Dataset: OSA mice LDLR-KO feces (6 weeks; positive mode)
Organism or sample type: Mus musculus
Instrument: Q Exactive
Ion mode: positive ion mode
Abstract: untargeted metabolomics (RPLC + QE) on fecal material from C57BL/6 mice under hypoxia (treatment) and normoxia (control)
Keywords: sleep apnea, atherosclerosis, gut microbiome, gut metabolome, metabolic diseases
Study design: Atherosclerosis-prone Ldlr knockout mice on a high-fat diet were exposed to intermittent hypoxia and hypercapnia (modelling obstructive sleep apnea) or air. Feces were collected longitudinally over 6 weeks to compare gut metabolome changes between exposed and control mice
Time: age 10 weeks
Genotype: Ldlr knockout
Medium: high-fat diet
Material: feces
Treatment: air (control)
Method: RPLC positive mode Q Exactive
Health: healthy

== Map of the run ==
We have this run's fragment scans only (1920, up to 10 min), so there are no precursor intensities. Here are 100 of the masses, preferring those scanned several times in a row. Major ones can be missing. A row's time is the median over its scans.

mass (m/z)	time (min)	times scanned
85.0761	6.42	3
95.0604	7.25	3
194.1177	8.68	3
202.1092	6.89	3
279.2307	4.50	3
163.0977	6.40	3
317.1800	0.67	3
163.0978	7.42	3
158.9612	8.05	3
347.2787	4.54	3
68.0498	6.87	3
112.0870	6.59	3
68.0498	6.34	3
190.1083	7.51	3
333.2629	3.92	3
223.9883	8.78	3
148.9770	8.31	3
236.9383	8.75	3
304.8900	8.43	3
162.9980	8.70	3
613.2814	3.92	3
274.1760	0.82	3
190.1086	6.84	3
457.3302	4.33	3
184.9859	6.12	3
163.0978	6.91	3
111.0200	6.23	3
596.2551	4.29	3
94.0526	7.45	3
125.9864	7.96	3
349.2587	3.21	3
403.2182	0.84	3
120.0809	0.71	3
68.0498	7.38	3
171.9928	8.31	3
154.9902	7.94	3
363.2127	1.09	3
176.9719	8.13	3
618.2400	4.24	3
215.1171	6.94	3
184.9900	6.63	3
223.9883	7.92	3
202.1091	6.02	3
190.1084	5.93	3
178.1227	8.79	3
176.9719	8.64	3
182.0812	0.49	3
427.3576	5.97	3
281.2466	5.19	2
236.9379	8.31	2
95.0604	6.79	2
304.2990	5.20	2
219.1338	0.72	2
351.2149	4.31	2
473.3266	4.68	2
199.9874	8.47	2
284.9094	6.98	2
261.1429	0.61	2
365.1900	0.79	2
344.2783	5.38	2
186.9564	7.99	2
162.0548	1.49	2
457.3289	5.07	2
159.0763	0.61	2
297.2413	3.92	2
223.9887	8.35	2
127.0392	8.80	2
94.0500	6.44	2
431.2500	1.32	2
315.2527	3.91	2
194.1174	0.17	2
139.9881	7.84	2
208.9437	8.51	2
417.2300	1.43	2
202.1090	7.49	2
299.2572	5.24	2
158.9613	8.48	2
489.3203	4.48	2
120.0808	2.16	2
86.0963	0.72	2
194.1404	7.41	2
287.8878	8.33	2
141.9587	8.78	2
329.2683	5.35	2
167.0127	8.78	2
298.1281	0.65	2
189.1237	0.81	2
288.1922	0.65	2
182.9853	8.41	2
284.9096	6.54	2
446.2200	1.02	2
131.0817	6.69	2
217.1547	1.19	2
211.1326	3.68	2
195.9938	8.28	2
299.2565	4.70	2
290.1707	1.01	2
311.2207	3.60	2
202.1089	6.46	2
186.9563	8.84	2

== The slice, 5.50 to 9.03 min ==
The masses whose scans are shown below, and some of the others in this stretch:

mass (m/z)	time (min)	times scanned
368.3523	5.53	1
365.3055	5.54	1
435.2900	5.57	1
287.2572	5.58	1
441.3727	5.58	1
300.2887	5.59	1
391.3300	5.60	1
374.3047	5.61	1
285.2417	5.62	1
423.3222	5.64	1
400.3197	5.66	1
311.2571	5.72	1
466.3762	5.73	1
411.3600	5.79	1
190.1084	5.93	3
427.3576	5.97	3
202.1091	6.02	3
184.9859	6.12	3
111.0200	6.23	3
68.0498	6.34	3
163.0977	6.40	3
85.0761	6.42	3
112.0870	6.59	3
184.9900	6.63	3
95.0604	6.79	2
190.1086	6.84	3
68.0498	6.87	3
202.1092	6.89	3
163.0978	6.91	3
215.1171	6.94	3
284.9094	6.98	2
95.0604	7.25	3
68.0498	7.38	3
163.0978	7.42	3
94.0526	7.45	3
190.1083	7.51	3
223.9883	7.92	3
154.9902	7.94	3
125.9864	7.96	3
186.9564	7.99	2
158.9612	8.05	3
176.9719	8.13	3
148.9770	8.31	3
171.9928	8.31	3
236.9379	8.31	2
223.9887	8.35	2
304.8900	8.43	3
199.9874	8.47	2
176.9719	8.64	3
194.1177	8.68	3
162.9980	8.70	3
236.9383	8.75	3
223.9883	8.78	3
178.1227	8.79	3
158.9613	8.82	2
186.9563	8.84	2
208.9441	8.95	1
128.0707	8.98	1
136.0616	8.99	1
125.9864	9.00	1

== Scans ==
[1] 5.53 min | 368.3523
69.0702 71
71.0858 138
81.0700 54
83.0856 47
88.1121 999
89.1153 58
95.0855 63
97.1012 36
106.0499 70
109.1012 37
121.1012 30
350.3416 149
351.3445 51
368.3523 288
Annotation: Ion C23H46NO2+, likely [M+H]+ of C23H45NO2; structure open.
Peak formulas, by exact mass:
368.3523: precursor
350.3416: C23H44NO+ (loss of H2O)
95.0855: C7H11+
88.1121: C5H14N+
83.0856: C6H11+
81.0700: C6H9+
71.0858: C5H11+
69.0702: C5H9+

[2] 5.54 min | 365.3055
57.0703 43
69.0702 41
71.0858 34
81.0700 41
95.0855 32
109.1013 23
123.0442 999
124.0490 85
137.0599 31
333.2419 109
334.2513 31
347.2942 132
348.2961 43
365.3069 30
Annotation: Ion C23H41O3+, likely [M+H]+ of C23H40O3; structure open.
Peak formulas, by exact mass:
365.3069: precursor
347.2942: C23H39O2+ (loss of H2O)
123.0442: C7H7O2+
81.0700: C6H9+
69.0702: C5H9+
57.0703: C4H9+

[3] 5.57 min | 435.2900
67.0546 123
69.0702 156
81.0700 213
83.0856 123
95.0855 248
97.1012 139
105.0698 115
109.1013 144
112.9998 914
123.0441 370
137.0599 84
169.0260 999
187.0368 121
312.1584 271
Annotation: Ion C22H44O6P+, likely [M+H]+ of C22H43O6P; structure open.
Peak formulas, by exact mass:
187.0368: C4H12O6P+
169.0260: C4H10O5P+
137.0599: C8H9O2+
123.0441: C7H7O2+
112.9998: CH6O4P+
109.1013: C8H13+
105.0698: C8H9+
97.1012: C7H13+
95.0855: C7H11+
83.0856: C6H11+
81.0700: C6H9+
69.0702: C5H9+
67.0546: C5H7+
Chance of each structure for C22H43O6P [M+H]+:
CCCCCCCCC=CCCCCCCC=COCC(O)COP(=O)(O)OC (in silico) 15%
other 85%

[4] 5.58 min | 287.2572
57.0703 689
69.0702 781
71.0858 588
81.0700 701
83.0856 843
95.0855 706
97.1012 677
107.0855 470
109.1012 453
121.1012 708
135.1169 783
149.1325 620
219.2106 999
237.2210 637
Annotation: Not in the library, but it fragments like 16-hydroxypalmitic acid (O=C(O)CCCCCCCCCCCCCCCO) offset by +14.0157 = +CH2. Ion C17H35O3+, neutral C17H34O3. Most simply one more CH2 (methylated form or homolog), position undetermined.
Peak formulas, by exact mass:
237.2210: C16H29O+
219.2106: C16H27+
149.1325: C11H17+
135.1169: C10H15+
109.1012: C8H13+
107.0855: C8H11+
97.1012: C7H13+
95.0855: C7H11+
83.0856: C6H11+
81.0700: C6H9+
71.0858: C5H11+
69.0702: C5H9+
57.0703: C4H9+

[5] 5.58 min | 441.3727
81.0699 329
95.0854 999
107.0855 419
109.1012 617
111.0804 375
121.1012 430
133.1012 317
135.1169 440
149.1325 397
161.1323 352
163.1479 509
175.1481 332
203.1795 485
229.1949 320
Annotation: The ion is C30H49O2+. Likely class: Prenol lipids.
Peak formulas, by exact mass:
229.1949: C17H25+
203.1795: C15H23+
175.1481: C13H19+
163.1479: C12H19+
161.1323: C12H17+
149.1325: C11H17+
135.1169: C10H15+
133.1012: C10H13+
111.0804: C7H11O+
109.1012: C8H13+
107.0855: C8H11+
95.0854: C7H11+
81.0699: C6H9+

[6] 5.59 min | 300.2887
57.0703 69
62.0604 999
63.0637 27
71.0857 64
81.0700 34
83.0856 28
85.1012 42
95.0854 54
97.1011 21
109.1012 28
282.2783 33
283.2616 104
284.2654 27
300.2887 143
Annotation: Palmitoylethanolamide, C18H37NO2, [M+H]+, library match (level 2). SMILES CCCCCCCCCCCCCCCC(=O)NCCO In shorthand, NAE 16:0. Chain, branch and double-bond positions are not determined. Class: Organic acids and derivatives / Carboximidic acids and derivatives.
Peak formulas, by exact mass:
300.2887: precursor
283.2616: C18H35O2+ (loss of NH3)
282.2783: C18H36NO+ (loss of H2O)
109.1012: C8H13+
97.1011: C7H13+
95.0854: C7H11+
85.1012: C6H13+
83.0856: C6H11+
81.0700: C6H9+
71.0857: C5H11+
62.0604: C2H8NO+
57.0703: C4H9+

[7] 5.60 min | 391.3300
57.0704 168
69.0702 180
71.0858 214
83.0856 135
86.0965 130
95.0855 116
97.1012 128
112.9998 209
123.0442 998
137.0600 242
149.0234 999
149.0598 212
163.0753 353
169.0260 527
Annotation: Tentative composition C24H43N2O2+. Another ion of the same compound would help confirm this.
Peak formulas, by exact mass:
163.0753: C10H11O2+
149.0598: C9H9O2+
137.0600: C8H9O2+
123.0442: C7H7O2+
97.1012: C7H13+
95.0855: C7H11+
86.0965: C5H12N+
83.0856: C6H11+
71.0858: C5H11+
69.0702: C5H9+
57.0704: C4H9+

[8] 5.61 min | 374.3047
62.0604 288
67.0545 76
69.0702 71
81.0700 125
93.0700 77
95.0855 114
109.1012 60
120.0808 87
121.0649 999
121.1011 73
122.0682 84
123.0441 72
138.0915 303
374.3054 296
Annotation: The ion is C24H40NO2+.
Peak formulas, by exact mass:
374.3054: precursor
138.0915: C8H12NO+
123.0441: C7H7O2+
121.0649: C8H9O+
120.0808: C8H10N+
109.1012: C8H13+
95.0855: C7H11+
93.0700: C7H9+
81.0700: C6H9+
69.0702: C5H9+
67.0545: C5H7+
62.0604: C2H8NO+

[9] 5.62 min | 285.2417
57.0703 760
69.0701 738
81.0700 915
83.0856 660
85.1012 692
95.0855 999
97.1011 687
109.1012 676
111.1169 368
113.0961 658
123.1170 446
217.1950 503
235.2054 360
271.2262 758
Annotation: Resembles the [M+H]+ spectrum of Methyl 12-hydroxyoctadecanoate (CCCCCCC(O)CCCCCCCCCCC(=O)OC, m/z 315.2894); the precursor differs by -C2H6. That gives C17H32O3 ([M+H]+). The link is tentative.
Peak formulas, by exact mass:
235.2054: C16H27O+
217.1950: C16H25+
123.1170: C9H15+
111.1169: C8H15+
109.1012: C8H13+
97.1011: C7H13+
95.0855: C7H11+
85.1012: C6H13+
83.0856: C6H11+
81.0700: C6H9+
69.0701: C5H9+
57.0703: C4H9+

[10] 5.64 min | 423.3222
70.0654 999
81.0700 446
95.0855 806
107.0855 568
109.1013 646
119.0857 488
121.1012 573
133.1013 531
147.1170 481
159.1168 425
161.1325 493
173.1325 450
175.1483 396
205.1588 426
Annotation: Fragments with one fitting formula: 173.1325 C13H17+, 161.1325 C12H17+, 159.1168 C12H15+, 147.1170 C11H15+, 133.1013 C10H13+, 119.0857 C9H11+, 109.1013 C8H13+, 107.0855 C8H11+, 95.0855 C7H11+, 81.0700 C6H9+, 70.0654 C4H8N+. Ranked ion formulas (unconfirmed): C24H43N2O4+, score 0.37. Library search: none. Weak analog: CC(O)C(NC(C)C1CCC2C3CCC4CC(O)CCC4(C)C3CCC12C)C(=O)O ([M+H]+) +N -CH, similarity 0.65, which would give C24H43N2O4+.

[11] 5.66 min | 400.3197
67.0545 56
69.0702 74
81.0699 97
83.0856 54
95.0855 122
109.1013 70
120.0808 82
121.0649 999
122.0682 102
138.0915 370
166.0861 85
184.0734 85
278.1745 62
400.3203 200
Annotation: Tentative: FA 18:2 amide of tyramine (C26H41NO2, [M+H]+).
Peak formulas, by exact mass:
400.3203: precursor
138.0915: C8H12NO+
121.0649: C8H9O+
109.1013: C8H13+
95.0855: C7H11+
83.0856: C6H11+
81.0699: C6H9+
69.0702: C5H9+
67.0545: C5H7+

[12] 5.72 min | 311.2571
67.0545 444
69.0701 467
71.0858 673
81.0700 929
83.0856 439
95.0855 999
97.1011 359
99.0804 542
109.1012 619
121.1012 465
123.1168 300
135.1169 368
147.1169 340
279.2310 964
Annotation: The ion is C19H35O3+. Likely class: Fatty Acyls.
Peak formulas, by exact mass:
279.2310: C18H31O2+ (loss of CH4O)
147.1169: C11H15+
135.1169: C10H15+
123.1168: C9H15+
109.1012: C8H13+
99.0804: C6H11O+
97.1011: C7H13+
95.0855: C7H11+
83.0856: C6H11+
81.0700: C6H9+
71.0858: C5H11+
69.0701: C5H9+
67.0545: C5H7+

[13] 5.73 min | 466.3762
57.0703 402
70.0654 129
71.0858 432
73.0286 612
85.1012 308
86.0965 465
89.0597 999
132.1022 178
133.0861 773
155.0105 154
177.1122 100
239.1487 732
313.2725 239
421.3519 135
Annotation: The ion is C24H52NO7+.
Peak formulas, by exact mass:
421.3519: C23H49O6+ (loss of CH3NO)
239.1487: C10H23O6+
85.1012: C6H13+
73.0286: C3H5O2+
71.0858: C5H11+
57.0703: C4H9+

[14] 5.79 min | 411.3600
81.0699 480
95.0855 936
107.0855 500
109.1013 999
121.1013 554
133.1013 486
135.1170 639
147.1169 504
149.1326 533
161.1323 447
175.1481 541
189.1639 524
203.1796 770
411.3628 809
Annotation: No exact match. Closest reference: Beta-Boswellic acid, CC1CCC2(C)CCC3(C)C(=CCC4C5(C)CCC(O)C(C)(C(=O)O)C5CCC43C)C2C1C ([M+H-H2O]+ 439.3571), shifted by -27.9949 (-CO). That gives C29H47O+. The scaffold is a hypothesis.
Peak formulas, by exact mass:
411.3628: precursor
203.1796: C15H23+
189.1639: C14H21+
175.1481: C13H19+
161.1323: C12H17+
149.1326: C11H17+
147.1169: C11H15+
135.1170: C10H15+
133.1013: C10H13+
109.1013: C8H13+
107.0855: C8H11+
95.0855: C7H11+
81.0699: C6H9+

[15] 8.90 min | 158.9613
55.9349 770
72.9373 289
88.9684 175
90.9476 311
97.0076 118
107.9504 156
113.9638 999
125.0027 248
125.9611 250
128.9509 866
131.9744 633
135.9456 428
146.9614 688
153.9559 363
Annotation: Reads as inorganic or metal-containing ion.

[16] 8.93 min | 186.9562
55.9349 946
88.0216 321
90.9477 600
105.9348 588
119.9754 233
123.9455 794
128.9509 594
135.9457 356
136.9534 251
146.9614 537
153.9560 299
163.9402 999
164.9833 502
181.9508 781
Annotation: Reads as inorganic or metal-containing ion.

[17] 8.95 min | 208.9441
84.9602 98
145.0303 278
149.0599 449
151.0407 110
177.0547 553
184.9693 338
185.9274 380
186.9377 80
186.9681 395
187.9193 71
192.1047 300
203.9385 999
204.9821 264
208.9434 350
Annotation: Reads as iron adduct ion (FeC3H7NO4S+).

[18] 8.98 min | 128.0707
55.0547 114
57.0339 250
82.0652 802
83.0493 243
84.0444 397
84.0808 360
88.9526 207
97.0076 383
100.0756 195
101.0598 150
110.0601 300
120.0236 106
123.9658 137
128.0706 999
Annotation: Ion C6H10NO2+, likely [M+H]+ of C6H9NO2; structure open.
Peak formulas, by exact mass:
128.0706: precursor
110.0601: C6H8NO+ (loss of H2O)
101.0598: C5H9O2+ (loss of HCN)
100.0756: C5H10NO+ (loss of CO)
84.0808: C5H10N+ (loss of CO2)
84.0444: C4H6NO+ (loss of C2H4O)
83.0493: C5H7O+ (loss of CH3NO)
82.0652: C5H8N+ (loss of CH2O2)
57.0339: C3H5O+ (loss of C3H5NO)
55.0547: C4H7+ (loss of C2H3NO2)
Chance of each structure for C6H11NO3 [M+H-H2O]+:
Allysine, NC(CCCC=O)C(=O)O 10%
5-oxo-norleucine, CC(=O)CCC(N)C(=O)O 5%
other 85%

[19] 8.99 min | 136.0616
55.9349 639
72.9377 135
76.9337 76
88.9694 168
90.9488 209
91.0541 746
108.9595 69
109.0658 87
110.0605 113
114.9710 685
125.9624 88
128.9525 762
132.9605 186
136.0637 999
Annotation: Fragments with one fitting formula: 91.0541 C7H7+. Formula: undetermined. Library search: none.

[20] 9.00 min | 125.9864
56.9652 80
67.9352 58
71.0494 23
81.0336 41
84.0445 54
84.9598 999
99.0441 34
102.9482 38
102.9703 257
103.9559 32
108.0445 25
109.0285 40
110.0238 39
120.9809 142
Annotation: Reads as calcium adduct ion (CaC3H4NO2+).

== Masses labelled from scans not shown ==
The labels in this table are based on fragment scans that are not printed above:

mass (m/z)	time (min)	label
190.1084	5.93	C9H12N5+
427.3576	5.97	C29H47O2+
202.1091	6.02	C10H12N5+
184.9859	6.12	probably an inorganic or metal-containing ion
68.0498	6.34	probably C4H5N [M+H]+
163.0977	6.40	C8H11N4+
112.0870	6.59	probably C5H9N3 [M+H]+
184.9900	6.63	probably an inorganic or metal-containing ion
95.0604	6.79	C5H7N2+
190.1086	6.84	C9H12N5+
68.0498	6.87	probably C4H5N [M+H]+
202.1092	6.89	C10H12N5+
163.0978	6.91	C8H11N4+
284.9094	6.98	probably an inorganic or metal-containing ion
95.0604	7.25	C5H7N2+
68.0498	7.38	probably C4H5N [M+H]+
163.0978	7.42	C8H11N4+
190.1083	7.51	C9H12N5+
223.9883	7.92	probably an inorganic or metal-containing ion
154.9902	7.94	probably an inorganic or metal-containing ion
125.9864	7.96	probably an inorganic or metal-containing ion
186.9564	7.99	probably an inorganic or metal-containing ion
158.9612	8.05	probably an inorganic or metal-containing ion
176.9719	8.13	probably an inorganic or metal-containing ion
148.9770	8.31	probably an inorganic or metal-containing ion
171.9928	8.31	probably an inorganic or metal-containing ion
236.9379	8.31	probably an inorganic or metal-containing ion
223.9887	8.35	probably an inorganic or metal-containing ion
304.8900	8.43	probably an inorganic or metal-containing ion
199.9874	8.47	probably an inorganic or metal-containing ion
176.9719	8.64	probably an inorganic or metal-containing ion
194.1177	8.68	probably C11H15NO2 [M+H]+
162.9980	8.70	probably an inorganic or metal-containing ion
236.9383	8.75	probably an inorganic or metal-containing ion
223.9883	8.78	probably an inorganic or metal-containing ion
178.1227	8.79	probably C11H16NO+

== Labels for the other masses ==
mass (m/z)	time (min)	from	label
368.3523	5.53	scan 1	probably C23H45NO2 [M+H]+
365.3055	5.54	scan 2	probably C23H40O3 [M+H]+
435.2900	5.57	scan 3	probably C22H43O6P [M+H]+
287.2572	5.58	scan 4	C17H35O3+
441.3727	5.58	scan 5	C30H49O2+
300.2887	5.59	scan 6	putatively Palmitoylethanolamide or an isomer, C18H37NO2 [M+H]+
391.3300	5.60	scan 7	tentatively C24H43N2O2+
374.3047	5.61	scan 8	C24H40NO2+
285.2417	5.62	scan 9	probably C17H32O3 [M+H]+
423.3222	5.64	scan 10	unassigned
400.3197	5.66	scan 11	tentatively FA 18:2 amide of tyramine or an isomer, C26H41NO2 [M+H]+
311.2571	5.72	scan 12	C19H35O3+
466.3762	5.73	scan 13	C24H52NO7+
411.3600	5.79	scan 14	C29H47O+
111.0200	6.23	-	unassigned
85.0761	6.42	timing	probably [M+NH4]+ of the molecule that gives 68.0498 (C4H5N)
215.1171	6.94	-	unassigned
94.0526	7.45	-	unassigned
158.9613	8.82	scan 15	probably an inorganic or metal-containing ion
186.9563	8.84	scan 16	probably an inorganic or metal-containing ion
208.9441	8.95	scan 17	probably an iron adduct ion
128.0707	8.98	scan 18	probably C6H9NO2 [M+H]+
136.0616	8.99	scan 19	unassigned
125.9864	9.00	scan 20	probably a calcium adduct ion

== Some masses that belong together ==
- At 6.34 min, 2 masses probably come from one molecule, C4H5N: 68.0498 [M+H]+ and 85.0761 [M+NH4]+.